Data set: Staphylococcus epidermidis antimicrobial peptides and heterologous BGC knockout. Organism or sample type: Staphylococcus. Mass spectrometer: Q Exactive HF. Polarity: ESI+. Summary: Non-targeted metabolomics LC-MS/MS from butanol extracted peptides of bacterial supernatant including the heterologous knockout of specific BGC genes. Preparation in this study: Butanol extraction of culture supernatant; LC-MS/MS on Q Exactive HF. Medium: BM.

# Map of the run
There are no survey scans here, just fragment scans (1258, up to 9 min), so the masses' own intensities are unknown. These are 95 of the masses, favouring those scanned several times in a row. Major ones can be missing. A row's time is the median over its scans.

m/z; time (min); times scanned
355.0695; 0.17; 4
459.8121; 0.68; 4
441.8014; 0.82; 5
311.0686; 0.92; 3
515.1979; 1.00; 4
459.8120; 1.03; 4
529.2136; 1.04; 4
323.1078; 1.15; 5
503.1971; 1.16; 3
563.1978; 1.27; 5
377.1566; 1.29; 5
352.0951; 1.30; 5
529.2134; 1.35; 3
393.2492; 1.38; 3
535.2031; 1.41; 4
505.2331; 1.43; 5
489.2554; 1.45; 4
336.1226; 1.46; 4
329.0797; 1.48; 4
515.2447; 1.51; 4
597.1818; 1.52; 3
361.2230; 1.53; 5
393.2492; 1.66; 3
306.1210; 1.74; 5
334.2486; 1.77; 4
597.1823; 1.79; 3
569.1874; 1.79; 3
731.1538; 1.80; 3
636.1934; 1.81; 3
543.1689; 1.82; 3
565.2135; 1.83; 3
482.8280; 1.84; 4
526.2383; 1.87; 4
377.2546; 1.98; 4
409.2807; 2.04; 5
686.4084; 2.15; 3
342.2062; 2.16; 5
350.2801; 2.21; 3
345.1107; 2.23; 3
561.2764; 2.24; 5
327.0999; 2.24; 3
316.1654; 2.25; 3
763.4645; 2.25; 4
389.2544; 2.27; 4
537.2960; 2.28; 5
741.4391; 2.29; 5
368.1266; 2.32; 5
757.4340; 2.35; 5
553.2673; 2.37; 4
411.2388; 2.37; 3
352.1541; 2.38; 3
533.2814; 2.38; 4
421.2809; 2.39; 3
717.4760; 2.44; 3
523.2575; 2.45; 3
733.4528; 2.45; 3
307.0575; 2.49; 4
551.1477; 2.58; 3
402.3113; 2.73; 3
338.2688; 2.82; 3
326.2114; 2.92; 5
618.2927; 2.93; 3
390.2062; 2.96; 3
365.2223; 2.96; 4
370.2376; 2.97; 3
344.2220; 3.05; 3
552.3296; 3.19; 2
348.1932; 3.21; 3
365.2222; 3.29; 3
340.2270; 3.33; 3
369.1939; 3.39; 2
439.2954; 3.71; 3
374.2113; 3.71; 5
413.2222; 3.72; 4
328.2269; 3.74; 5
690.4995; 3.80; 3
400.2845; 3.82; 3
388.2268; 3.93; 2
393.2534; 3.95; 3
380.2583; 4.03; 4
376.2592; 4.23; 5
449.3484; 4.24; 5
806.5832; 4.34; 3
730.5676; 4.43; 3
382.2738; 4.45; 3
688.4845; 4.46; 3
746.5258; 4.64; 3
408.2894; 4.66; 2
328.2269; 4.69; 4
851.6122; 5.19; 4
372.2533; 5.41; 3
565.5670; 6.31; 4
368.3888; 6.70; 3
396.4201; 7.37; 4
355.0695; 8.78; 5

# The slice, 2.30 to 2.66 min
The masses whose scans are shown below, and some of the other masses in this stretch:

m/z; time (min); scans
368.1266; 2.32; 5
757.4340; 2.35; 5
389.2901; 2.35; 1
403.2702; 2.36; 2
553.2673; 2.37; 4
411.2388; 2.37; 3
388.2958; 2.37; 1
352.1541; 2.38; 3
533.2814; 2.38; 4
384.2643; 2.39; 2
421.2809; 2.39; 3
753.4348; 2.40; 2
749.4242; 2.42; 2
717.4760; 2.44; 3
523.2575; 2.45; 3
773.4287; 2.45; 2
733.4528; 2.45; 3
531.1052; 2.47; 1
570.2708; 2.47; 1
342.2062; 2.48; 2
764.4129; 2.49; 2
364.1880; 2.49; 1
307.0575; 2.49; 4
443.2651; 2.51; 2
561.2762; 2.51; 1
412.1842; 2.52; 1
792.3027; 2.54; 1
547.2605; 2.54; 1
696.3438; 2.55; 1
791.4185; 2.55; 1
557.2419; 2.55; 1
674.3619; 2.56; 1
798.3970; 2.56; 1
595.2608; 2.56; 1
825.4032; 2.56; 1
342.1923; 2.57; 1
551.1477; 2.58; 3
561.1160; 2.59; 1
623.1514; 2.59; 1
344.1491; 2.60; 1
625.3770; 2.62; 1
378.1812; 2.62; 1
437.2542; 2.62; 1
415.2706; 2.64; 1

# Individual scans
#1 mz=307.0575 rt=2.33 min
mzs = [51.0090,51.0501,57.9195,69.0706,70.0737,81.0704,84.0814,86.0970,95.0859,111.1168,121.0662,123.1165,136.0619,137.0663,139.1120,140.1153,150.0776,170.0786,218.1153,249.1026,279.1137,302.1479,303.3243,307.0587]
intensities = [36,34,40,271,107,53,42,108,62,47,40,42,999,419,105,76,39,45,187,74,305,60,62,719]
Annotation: Low-mass fragments fit 139.1120 C9H15O+, 95.0859 C7H11+, 86.0970 C5H12N+, 81.0704 C6H9+. No formula scored well. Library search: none.

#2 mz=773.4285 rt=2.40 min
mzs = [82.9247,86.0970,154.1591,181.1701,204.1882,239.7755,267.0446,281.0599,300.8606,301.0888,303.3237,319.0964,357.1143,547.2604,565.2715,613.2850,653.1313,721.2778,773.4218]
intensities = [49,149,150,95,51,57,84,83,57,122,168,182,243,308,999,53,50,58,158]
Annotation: Low-mass fragments fit 154.1591 C10H20N+, 86.0970 C5H12N+. No formula scored well. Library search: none.

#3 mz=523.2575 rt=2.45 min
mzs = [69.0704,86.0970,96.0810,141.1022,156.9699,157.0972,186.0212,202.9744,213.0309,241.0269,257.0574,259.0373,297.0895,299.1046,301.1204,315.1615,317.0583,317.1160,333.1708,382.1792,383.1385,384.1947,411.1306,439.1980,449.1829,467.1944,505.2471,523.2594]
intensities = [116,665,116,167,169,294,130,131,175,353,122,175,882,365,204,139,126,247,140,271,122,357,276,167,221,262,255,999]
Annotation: Low-mass fragments fit 157.0972 C7H13N2O2+, 141.1022 C7H13N2O+, 96.0810 C6H10N+, 86.0970 C5H12N+, 69.0704 C5H9+. Commonly read as 86.0970 (leucine or isoleucine immonium), though other structures fit. No formula scored well. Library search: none.

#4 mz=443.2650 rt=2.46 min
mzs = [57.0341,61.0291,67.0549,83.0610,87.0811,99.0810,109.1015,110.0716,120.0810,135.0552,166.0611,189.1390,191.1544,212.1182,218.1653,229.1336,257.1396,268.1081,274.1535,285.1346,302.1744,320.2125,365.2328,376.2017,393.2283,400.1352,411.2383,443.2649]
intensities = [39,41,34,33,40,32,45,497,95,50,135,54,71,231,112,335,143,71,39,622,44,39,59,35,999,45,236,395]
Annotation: C24H35N4O4+; most likely C24H34N4O4 as [M+H]+. No structure assigned. Class: Carboxylic acids and derivatives.
Annotated peaks:
61.0291 C2H5O2+
87.0811 C5H11O+
109.1015 C8H13+
110.0716 C5H8N3+
120.0810 C8H10N+
135.0552 C7H7N2O+
166.0611 C7H8N3O2+
189.1390 C12H17N2+
191.1544 C12H19N2+
212.1182 C13H14N3+
218.1653 C13H20N3+
229.1336 C14H17N2O+
257.1396 C14H17N4O+
268.1081 C15H14N3O2+
285.1346 C15H17N4O2+
443.2649 precursor

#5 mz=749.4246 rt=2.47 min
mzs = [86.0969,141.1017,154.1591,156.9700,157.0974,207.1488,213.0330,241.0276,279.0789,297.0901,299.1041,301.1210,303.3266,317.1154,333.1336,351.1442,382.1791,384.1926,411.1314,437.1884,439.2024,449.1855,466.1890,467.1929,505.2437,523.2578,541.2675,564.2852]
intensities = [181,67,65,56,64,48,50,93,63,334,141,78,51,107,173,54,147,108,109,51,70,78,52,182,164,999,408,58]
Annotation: Low-mass fragments fit 157.0974 C7H13N2O2+, 154.1591 C10H20N+, 86.0969 C5H12N+. Commonly read as 86.0969 (leucine or isoleucine immonium), though other structures fit. No formula scored well. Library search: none.

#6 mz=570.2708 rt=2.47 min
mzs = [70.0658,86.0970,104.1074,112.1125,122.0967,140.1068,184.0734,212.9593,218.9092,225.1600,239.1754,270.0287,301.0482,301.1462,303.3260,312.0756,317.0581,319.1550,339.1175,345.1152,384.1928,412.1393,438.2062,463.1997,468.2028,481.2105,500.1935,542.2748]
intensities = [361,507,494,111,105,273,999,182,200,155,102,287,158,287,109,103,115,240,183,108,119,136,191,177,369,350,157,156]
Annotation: Low-mass fragments fit 122.0967 C8H12N+, 112.1125 C7H14N+, 104.1074 C5H14NO+, 86.0970 C5H12N+. Commonly read as 104.1074 (choline), though other structures fit. No formula scored well. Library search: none.

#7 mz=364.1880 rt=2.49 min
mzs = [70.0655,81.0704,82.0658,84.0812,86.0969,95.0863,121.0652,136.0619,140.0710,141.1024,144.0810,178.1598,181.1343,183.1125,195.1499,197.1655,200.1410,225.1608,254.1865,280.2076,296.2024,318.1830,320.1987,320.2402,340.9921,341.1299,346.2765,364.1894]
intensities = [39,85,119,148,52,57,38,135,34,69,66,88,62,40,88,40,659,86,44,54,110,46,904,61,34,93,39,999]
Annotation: Best ion formula, uncertain: C21H27NNaO3+.
Annotated peaks:
70.0655 C4H8N+
81.0704 C6H9+
82.0658 C5H8N+
84.0812 C5H10N+
86.0969 C5H12N+
95.0863 C7H11+
121.0652 C8H9O+
144.0810 C10H10N+
178.1598 C12H20N+
200.1410 C12H19NNa+
280.2076 C20H26N+ loss of CHNaO3
296.2024 C20H26NO+ loss of CHNaO2
318.1830 C20H25NNaO+ loss of CH2O2
320.1987 C20H27NNaO+ loss of CO2
364.1894 precursor

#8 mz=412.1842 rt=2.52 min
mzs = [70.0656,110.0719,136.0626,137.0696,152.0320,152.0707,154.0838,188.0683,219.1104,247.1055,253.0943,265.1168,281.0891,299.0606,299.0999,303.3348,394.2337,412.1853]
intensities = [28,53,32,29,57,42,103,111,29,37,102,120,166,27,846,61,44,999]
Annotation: C20H27N3NaO5+; most likely C20H27N3O5 as [M+Na]+. No structure assigned.

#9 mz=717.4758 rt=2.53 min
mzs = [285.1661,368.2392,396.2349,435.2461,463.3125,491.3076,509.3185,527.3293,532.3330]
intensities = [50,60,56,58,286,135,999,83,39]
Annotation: No formula scored well. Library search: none.

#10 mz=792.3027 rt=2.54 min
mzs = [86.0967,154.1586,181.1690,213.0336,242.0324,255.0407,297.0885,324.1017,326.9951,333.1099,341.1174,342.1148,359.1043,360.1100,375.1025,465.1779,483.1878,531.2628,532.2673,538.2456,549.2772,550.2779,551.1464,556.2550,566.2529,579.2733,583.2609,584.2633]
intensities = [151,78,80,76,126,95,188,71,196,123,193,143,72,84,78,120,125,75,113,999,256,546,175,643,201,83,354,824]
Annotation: Low-mass fragments fit 86.0967 C5H12N+. Commonly read as 86.0967 (leucine or isoleucine immonium), though other structures fit. No formula scored well. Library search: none.

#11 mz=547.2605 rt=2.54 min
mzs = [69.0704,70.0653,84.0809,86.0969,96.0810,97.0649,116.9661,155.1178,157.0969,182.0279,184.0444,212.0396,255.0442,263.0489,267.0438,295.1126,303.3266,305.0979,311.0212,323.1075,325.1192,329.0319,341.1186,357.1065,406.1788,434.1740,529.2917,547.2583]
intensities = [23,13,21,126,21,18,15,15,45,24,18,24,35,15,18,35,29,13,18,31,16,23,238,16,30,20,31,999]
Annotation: Low-mass fragments fit 155.1178 C8H15N2O+, 97.0649 C6H9O+, 96.0810 C6H10N+, 86.0969 C5H12N+, 84.0809 C5H10N+, 70.0653 C4H8N+, 69.0704 C5H9+. Commonly read as 86.0969 (leucine or isoleucine immonium), though other structures fit. No formula scored well. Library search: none.

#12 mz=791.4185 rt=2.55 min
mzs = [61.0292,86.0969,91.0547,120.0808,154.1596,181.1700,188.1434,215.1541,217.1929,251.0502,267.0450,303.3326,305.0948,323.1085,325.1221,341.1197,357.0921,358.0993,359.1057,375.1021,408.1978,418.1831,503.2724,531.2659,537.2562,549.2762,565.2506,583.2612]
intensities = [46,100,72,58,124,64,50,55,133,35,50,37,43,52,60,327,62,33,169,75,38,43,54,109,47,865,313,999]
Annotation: Low-mass fragments fit 154.1596 C10H20N+, 120.0808 C8H10N+, 91.0547 C7H7+, 86.0969 C5H12N+. No formula scored well. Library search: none.

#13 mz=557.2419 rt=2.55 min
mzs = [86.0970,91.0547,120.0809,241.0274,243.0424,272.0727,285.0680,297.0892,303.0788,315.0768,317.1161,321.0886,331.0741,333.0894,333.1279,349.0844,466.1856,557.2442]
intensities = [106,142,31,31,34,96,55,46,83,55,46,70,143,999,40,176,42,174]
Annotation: Low-mass fragments fit 91.0547 C7H7+, 86.0970 C5H12N+. No formula scored well. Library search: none.

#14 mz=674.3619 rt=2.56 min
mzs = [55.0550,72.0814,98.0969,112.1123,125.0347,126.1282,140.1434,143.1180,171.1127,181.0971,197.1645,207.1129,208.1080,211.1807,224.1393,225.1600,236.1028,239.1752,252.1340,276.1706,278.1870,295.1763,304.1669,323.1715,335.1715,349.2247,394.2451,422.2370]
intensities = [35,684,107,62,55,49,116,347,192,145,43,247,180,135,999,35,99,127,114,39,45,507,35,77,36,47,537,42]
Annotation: Tentative formulas, best first: C33H53N3NaO10+, score 0.56. The first would be C33H53N3O10 as [M+Na]+. Under C33H53N3NaO10+: assigned product ions: 422.2370 C17H37NNaO9+, 394.2451 C18H36NO8+, 323.1715 C14H27O8+, 295.1763 C13H27O7+, 278.1870 C15H24N3O2+, 239.1752 C13H23N2O2+, 224.1393 C11H18N3O2+, 211.1807 C12H23N2O+, 208.1080 C10H14N3O2+, 207.1129 C11H15N2O2+, 197.1645 C11H21N2O+, 181.0971 C9H13N2O2+, 171.1127 C8H15N2O2+, 143.1180 C7H15N2O+, 140.1434 C9H18N+, 126.1282 C8H16N+, 125.0347 C5H5N2O2+, 112.1123 C7H14N+, 98.0969 C6H12N+, 72.0814 C4H10N+. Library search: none.

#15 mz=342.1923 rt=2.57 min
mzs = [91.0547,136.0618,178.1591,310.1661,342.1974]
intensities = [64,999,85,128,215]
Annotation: Mass differences fit CH4O to 310.1661. Tentative formulas, best first: C18H24N5O2+, score 0.80. The first would be C18H23N5O2 as [M+H]+. Under C18H24N5O2+: fragments: 178.1591 C12H20N+, 136.0618 C5H6N5+, 91.0547 C7H7+. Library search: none.

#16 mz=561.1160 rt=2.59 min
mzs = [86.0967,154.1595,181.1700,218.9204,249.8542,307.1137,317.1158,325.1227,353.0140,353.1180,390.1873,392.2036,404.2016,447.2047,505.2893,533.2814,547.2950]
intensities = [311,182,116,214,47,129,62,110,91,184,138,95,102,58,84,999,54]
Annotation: Low-mass fragments fit 154.1595 C10H20N+, 86.0967 C5H12N+. Commonly read as 86.0967 (leucine or isoleucine immonium), though other structures fit. No formula scored well. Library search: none.

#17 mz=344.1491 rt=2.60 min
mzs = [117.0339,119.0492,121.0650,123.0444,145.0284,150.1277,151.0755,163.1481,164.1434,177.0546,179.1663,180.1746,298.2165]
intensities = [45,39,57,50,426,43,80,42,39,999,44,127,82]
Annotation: Tentative: n-feruloyl-3-methoxytyramine (C19H21NO5, [M+H]+), COc1cc(C=CC(O)=NCCc2ccc(O)c(OC)c2)ccc1O, or a close isomer. Compound class: Phenylpropanoids and polyketides / Cinnamic acids and derivatives.
Annotated peaks:
117.0339 C8H5O+
119.0492 C8H7O+
145.0284 C9H5O2+
151.0755 C9H11O2+
177.0546 C10H9O3+

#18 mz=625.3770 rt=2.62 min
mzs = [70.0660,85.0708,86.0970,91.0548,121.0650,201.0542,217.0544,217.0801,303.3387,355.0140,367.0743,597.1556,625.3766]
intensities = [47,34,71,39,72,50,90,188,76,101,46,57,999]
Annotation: Low-mass fragments fit 121.0650 C8H9O+, 91.0548 C7H7+, 86.0970 C5H12N+. Commonly read as 91.0548 (benzyl or tropylium), 86.0970 (leucine or isoleucine immonium), though other structures fit. No formula scored well. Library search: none.

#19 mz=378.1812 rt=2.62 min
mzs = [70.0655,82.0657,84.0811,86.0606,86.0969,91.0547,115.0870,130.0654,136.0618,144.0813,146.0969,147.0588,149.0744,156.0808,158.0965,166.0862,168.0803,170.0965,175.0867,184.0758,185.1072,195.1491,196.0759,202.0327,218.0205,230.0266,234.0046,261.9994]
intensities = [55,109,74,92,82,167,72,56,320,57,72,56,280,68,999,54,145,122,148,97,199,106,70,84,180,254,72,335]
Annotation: C22H24N3O3+; most likely C22H23N3O3 as [M+H]+. No structure assigned.
Annotated peaks:
70.0655 C4H8N+
82.0657 C5H8N+
84.0811 C5H10N+
86.0606 C4H8NO+
86.0969 C5H12N+
91.0547 C7H7+
115.0870 C5H11N2O+
130.0654 C9H8N+
144.0813 C10H10N+
146.0969 C10H12N+
156.0808 C11H10N+
158.0965 C11H12N+
166.0862 C9H12NO2+
168.0803 C12H10N+
170.0965 C12H12N+
175.0867 C10H11N2O+
184.0758 C12H10NO+
185.1072 C12H13N2+
196.0759 C13H10NO+

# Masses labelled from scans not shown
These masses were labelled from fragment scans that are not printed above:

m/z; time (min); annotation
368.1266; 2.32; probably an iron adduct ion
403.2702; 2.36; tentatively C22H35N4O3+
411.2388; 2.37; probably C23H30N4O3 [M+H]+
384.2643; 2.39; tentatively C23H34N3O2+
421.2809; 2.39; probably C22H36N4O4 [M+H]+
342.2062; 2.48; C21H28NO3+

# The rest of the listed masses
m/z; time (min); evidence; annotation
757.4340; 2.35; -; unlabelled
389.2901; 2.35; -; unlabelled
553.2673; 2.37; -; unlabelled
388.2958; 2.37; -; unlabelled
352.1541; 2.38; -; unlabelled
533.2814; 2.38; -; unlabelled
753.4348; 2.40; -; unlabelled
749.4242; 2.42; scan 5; unlabelled
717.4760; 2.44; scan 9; unlabelled
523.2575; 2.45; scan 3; unlabelled
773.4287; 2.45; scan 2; unlabelled
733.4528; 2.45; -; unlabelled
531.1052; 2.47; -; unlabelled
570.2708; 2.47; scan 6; unlabelled
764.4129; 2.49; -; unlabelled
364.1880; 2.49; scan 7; tentatively C21H27NNaO3+
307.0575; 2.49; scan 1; unlabelled
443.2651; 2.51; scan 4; probably C24H34N4O4 [M+H]+
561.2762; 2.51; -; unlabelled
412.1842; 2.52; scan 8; probably C20H27N3O5 [M+Na]+
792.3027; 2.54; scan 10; unlabelled
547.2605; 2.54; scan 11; unlabelled
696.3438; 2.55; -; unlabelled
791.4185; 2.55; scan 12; unlabelled
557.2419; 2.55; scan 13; unlabelled
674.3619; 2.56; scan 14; unlabelled
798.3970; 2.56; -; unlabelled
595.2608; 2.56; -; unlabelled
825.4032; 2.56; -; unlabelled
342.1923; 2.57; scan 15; unlabelled
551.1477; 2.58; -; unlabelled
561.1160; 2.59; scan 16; unlabelled
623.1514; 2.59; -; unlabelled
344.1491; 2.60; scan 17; tentatively n-feruloyl-3-methoxytyramine or an isomer, C19H21NO5 [M+H]+
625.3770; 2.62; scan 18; unlabelled
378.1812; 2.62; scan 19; probably C22H23N3O3 [M+H]+
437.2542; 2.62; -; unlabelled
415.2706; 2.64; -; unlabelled